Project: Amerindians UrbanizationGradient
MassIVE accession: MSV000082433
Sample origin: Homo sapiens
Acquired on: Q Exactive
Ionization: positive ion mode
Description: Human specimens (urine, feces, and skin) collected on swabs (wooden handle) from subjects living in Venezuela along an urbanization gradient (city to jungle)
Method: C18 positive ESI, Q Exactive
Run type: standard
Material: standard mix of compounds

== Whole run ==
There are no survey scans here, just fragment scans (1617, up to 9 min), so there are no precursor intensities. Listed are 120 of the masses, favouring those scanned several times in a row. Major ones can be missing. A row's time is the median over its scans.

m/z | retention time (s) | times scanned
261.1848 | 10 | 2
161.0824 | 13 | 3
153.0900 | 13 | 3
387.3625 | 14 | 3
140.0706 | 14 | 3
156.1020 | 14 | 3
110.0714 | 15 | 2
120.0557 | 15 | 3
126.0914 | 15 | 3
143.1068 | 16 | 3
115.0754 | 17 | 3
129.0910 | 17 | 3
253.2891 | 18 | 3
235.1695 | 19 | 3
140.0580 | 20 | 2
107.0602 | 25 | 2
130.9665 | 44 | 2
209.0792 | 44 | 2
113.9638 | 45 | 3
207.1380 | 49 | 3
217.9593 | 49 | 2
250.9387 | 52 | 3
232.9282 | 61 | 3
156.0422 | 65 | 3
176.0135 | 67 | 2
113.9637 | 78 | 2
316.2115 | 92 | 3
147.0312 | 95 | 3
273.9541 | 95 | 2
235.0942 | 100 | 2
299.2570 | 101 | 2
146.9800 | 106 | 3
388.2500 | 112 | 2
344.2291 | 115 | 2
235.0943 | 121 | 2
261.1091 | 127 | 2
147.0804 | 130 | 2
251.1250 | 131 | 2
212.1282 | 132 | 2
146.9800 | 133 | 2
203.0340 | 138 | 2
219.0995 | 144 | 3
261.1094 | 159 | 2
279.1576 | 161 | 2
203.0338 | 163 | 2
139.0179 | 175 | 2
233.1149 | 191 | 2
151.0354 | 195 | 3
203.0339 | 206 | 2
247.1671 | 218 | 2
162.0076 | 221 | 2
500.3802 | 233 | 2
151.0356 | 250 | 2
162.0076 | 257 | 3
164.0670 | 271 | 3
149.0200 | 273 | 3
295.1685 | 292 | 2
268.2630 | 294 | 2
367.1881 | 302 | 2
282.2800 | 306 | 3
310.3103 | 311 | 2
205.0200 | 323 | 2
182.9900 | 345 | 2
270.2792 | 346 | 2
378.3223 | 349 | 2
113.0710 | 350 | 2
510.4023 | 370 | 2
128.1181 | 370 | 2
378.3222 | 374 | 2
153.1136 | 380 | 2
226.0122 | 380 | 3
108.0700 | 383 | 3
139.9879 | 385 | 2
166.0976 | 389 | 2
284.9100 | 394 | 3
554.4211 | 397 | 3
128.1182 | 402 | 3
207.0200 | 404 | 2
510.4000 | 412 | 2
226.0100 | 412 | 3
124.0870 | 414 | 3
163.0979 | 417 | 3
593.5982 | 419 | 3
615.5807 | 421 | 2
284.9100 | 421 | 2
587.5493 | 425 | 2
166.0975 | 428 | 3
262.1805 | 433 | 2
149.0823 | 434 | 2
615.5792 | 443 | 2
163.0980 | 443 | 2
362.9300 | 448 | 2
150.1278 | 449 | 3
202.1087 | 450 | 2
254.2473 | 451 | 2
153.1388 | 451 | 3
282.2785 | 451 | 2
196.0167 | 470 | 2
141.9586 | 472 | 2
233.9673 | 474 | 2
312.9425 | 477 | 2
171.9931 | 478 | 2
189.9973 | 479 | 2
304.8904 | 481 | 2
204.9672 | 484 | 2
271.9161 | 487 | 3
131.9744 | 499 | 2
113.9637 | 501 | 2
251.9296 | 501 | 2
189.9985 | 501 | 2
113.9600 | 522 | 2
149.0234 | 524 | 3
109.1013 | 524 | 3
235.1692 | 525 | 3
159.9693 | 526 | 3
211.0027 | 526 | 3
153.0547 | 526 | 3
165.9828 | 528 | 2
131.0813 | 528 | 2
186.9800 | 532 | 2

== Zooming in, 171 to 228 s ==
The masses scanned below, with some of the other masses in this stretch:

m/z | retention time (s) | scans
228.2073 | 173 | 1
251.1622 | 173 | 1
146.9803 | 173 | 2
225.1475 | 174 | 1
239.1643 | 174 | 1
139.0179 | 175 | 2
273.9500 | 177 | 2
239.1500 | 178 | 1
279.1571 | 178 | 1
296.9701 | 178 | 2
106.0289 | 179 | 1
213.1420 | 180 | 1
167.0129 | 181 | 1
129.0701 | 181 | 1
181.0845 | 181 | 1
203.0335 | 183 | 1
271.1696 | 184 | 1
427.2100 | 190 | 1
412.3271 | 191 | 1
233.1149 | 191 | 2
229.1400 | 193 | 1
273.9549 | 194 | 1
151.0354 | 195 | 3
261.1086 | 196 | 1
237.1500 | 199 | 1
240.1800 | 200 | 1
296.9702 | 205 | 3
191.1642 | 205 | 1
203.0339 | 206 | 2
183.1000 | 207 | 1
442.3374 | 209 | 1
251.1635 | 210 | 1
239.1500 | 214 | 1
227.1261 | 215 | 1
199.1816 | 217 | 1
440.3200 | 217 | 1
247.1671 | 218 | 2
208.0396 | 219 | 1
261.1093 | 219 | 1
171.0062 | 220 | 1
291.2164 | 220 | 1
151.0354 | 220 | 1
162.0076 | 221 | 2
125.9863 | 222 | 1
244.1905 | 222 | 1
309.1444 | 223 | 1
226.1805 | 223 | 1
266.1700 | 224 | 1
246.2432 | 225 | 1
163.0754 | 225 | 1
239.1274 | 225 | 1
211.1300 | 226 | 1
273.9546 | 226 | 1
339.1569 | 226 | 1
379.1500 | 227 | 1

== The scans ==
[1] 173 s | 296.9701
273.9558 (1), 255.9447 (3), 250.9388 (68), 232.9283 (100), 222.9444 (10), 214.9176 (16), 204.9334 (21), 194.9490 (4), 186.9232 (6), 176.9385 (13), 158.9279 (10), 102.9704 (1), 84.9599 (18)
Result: Likely inorganic or metal-containing ion. Confidence 0.80.

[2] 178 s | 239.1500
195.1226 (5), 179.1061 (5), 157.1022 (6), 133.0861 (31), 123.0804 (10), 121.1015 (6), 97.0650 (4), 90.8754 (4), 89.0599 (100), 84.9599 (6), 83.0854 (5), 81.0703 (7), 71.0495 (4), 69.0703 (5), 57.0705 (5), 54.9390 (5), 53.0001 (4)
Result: Likely pentaethylene glycol, OCCOCCOCCOCCOCCO (C10H22O6, [M+H]+). Confidence 0.77. Class: Organooxygen compounds.
Peak formulas, by exact mass:
195.1226 C8H19O5+ (C2H4O lost)
133.0861 C6H13O3+ from *CCOCCOCCO
123.0804 C8H11O+
121.1015 C9H13+
97.0650 C6H9O+
89.0599 C4H9O2+ from *CCOCCO
83.0854 C6H11+
81.0703 C6H9+
69.0703 C5H9+
57.0705 C4H9+
Candidates for C10H22O6 [M+H]+, with the chance of each:
pentaethylene glycol, OCCOCCOCCOCCOCCO 77%
something else 23%

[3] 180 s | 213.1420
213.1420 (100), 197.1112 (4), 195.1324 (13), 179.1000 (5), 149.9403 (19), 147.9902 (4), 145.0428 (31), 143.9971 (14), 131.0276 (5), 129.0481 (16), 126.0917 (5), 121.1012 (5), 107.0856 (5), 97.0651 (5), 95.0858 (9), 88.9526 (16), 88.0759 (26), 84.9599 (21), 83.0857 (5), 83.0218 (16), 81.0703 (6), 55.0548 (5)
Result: Mass differences fit H2O to 195.1324. Fragments with one fitting formula: 121.1012 C9H13+, 107.0856 C8H11+, 95.0858 C7H11+, 83.0857 C6H11+, 81.0703 C6H9+, 55.0548 C4H7+.

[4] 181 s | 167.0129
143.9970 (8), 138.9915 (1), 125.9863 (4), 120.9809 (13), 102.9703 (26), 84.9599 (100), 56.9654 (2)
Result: Likely inorganic or metal-containing ion. Confidence 0.80.

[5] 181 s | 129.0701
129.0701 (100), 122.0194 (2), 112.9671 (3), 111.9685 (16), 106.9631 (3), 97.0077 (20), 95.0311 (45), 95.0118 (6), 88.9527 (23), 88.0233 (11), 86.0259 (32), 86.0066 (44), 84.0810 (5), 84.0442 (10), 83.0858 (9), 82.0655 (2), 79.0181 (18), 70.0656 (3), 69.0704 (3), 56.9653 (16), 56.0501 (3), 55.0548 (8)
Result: Unassigned.

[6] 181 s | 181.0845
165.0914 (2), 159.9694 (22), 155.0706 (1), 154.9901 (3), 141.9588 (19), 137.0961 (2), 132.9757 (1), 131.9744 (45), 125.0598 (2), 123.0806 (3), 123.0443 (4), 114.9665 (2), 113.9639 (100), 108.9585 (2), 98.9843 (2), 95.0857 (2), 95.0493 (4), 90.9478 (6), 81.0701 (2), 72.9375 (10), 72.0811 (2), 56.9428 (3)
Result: Likely inorganic or metal-containing ion. Confidence 0.80.

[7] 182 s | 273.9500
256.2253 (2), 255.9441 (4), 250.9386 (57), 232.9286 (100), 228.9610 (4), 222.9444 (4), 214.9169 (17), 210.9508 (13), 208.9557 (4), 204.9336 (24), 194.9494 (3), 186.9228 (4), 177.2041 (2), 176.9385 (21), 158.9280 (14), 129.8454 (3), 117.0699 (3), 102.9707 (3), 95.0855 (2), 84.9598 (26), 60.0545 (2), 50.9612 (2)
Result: Likely inorganic or metal-containing ion. Confidence 0.80.

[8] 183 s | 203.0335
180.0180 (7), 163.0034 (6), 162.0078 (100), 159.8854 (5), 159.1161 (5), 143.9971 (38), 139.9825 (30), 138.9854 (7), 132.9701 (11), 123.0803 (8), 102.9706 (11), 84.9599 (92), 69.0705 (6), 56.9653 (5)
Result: Likely calcium adduct ion: CaC5H11N2O4+. Confidence 0.66.

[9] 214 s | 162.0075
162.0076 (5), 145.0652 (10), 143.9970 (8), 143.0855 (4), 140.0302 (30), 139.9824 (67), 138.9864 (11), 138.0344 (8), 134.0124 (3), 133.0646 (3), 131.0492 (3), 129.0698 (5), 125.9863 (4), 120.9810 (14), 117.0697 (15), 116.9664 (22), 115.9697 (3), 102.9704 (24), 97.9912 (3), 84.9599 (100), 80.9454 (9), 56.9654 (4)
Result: Likely inorganic or metal-containing ion. Confidence 0.80.

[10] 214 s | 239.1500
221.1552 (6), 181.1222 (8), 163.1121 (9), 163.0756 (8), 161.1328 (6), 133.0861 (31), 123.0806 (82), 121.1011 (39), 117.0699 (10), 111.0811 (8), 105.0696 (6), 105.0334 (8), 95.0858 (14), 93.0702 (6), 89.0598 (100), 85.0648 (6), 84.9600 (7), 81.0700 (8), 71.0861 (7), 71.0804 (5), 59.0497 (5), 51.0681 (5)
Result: [M+H]+ of C10H22O6; best candidate, uncertain: pentaethylene glycol, OCCOCCOCCOCCOCCO. Confidence 0.54. Class: Organooxygen compounds. This scan alone may not settle the call.
Peak formulas, by exact mass:
133.0861 C6H13O3+
123.0806 C8H11O+
121.1011 C9H13+
117.0699 C9H9+
111.0811 C7H11O+
105.0696 C8H9+
105.0334 C7H5O+
95.0858 C7H11+
93.0702 C7H9+
89.0598 C4H9O2+
85.0648 C5H9O+
81.0700 C6H9+
71.0861 C5H11+
59.0497 C3H7O+
Candidates for C10H22O6 [M+H]+, with the chance of each:
pentaethylene glycol, OCCOCCOCCOCCOCCO 54%
something else 46%

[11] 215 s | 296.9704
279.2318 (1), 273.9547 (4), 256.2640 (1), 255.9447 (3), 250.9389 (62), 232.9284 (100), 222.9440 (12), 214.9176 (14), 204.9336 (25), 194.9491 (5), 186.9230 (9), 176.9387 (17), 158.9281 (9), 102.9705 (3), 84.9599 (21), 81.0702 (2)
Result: Likely inorganic or metal-containing ion. Confidence 0.80.

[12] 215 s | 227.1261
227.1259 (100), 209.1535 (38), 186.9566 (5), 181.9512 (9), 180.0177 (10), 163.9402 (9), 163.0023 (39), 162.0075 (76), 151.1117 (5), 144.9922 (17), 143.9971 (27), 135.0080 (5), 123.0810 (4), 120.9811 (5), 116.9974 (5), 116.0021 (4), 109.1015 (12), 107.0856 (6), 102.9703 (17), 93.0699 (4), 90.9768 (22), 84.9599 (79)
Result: Tentative composition C10H20NaO4+. This spectrum alone may not be enough to confirm it. Some main peaks are unassigned, so the spectrum may be mixed.

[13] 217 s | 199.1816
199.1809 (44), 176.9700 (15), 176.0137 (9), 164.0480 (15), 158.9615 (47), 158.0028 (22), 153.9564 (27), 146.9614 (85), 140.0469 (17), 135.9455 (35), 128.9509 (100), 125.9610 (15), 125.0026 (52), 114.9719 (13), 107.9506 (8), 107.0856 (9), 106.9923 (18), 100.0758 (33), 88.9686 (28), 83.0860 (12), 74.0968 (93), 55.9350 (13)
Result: Tentative composition C11H23N2O+. This spectrum alone may not be enough to confirm it. Some main peaks are unassigned, so the spectrum may be mixed.

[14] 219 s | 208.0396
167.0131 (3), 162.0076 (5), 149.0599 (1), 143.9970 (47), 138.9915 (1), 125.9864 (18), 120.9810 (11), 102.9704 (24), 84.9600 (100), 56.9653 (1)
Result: Likely calcium adduct ion: CaC7H10N3O2+. Confidence 0.80.

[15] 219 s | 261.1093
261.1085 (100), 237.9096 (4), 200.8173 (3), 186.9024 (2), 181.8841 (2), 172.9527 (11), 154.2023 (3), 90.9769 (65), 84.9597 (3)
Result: Likely inorganic or metal-containing ion. Confidence 0.80.

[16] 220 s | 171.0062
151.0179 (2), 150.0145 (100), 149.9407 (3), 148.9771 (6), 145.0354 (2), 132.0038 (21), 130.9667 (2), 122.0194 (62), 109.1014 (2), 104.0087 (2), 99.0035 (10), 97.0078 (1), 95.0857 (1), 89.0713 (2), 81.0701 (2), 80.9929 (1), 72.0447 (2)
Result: Tentative composition C8H4NaO3+. Another ion of the same compound would help confirm this. Some main peaks are unassigned, so the spectrum may be mixed.

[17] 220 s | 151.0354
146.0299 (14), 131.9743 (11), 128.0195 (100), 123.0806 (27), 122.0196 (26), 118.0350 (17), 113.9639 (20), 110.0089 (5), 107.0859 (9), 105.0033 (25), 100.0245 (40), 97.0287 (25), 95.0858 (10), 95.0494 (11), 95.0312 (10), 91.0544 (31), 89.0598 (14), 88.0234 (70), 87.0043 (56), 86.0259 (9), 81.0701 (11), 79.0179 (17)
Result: Likely magnesium adduct ion: MgC5H7N2O2+. Confidence 0.64.

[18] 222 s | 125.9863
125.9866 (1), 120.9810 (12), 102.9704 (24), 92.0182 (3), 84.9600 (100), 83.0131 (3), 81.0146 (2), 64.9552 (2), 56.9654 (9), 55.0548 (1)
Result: Likely calcium adduct ion: CaC3H4NO2+. Confidence 0.65.

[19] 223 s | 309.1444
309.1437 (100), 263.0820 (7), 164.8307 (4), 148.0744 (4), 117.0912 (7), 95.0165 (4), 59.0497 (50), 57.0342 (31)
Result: Tentative composition C15H21N2O5+. This spectrum alone may not be enough to confirm it. Confidence 0.75.
Peak formulas, by exact mass:
309.1437 C15H21N2O5+ precursor
117.0912 C6H13O2+
59.0497 C3H7O+
57.0342 C3H5O+

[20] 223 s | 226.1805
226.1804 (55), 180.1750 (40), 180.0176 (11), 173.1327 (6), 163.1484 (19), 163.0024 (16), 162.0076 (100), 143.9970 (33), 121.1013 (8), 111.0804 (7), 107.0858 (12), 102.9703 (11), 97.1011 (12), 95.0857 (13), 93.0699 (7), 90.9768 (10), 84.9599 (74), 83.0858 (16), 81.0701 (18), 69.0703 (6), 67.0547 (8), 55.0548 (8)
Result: Tentative composition C13H24NO2+. Some main peaks are unassigned, so the spectrum may be mixed.

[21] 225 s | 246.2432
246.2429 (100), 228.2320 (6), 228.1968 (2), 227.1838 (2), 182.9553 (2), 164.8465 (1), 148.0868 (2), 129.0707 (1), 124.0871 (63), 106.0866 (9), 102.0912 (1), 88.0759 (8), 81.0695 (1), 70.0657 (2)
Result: Ion formula C14H32NO2+; adduct and structure open.

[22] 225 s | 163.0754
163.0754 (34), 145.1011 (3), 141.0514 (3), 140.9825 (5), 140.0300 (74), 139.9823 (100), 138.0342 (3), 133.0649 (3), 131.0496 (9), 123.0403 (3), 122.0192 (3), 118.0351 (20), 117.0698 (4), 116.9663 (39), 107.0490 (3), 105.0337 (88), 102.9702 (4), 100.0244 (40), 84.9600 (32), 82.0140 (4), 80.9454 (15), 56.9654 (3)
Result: Tentative composition C10H11O2+. Possibly formed in the source. Some main peaks are unassigned, so the spectrum may be mixed.

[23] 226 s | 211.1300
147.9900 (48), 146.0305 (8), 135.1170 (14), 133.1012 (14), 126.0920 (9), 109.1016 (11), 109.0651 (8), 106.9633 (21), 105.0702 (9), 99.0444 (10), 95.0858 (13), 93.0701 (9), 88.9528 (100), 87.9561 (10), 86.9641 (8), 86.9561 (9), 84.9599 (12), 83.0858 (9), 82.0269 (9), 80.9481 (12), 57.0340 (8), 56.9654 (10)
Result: Fragments with one fitting formula: 83.0858 C6H11+, 57.0340 C3H5O+.

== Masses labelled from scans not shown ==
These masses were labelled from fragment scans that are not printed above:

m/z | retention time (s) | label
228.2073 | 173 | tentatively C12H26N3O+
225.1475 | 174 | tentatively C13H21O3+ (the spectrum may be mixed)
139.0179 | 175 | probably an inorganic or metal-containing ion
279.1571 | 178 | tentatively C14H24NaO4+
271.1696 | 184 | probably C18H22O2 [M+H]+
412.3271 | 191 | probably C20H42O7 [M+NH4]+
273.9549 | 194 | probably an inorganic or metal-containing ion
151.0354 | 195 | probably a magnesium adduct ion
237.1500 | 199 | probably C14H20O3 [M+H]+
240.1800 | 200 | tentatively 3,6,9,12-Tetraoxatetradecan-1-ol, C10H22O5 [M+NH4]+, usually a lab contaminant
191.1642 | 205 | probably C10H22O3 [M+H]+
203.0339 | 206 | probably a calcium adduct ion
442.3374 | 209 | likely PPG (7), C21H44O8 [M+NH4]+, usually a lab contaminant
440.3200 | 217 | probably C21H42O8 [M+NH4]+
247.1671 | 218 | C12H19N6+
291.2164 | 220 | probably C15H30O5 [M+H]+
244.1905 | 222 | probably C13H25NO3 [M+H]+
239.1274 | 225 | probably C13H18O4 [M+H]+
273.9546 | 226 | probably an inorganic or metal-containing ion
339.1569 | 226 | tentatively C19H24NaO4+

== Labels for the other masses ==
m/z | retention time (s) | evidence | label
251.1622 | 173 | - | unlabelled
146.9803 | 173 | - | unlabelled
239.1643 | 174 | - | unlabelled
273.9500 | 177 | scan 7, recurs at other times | probably an inorganic or metal-containing ion (perhaps background, or a peak's tail)
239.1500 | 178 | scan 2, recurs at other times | likely pentaethylene glycol, C10H22O6 [M+H]+, usually a lab contaminant (perhaps background, or a peak's tail)
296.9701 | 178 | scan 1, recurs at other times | probably an inorganic or metal-containing ion (perhaps background, or a peak's tail)
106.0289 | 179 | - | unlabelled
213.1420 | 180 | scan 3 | unlabelled
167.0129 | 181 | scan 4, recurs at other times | probably an inorganic or metal-containing ion (perhaps background, or a peak's tail)
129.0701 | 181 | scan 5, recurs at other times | unlabelled (perhaps background, or a peak's tail)
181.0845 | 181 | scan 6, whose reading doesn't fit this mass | unlabelled
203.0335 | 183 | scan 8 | probably a calcium adduct ion
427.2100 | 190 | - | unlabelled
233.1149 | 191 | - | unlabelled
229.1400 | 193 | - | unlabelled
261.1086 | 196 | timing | probably [M+K]+ of the molecule that gives 240.1800 (tentatively 3,6,9,12-Tetraoxatetradecan-1-ol), usually a lab contaminant
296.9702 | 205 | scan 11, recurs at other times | probably an inorganic or metal-containing ion (perhaps background, or a peak's tail)
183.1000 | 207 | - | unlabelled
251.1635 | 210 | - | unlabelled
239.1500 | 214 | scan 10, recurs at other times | tentatively pentaethylene glycol, C10H22O6 [M+H]+, usually a lab contaminant (perhaps background, or a peak's tail)
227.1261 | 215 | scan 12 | tentatively C10H20NaO4+ (the spectrum may be mixed)
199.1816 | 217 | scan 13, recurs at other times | tentatively C11H23N2O+ (the spectrum may be mixed) (perhaps background, or a peak's tail)
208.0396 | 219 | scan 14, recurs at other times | probably a calcium adduct ion (perhaps background, or a peak's tail)
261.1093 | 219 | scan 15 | probably an inorganic or metal-containing ion
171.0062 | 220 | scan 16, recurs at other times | tentatively C8H4NaO3+ (the spectrum may be mixed) (perhaps background, or a peak's tail)
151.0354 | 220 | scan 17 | probably a magnesium adduct ion
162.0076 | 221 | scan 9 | probably an inorganic or metal-containing ion
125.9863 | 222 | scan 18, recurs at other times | probably a calcium adduct ion (perhaps background, or a peak's tail)
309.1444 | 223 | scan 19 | tentatively C15H21N2O5+
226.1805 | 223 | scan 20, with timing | probably [M+H-H2O]+ of the molecule that gives 244.1905 (C13H25NO3)
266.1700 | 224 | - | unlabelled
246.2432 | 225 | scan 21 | probably C14H32NO2+
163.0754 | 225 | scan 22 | tentatively C10H11O2+ (the spectrum may be mixed)
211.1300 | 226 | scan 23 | unlabelled
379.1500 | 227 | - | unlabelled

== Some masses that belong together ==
- At 200 s, 2 masses probably come from one molecule, tentatively 3,6,9,12-Tetraoxatetradecan-1-ol (C10H22O5), usually a lab contaminant: 240.1800 [M+NH4]+ and 261.1086 [M+K]+.
- At 222 s, 2 masses probably come from one molecule, C13H25NO3: 244.1905 [M+H]+ and 226.1805 [M+H-H2O]+.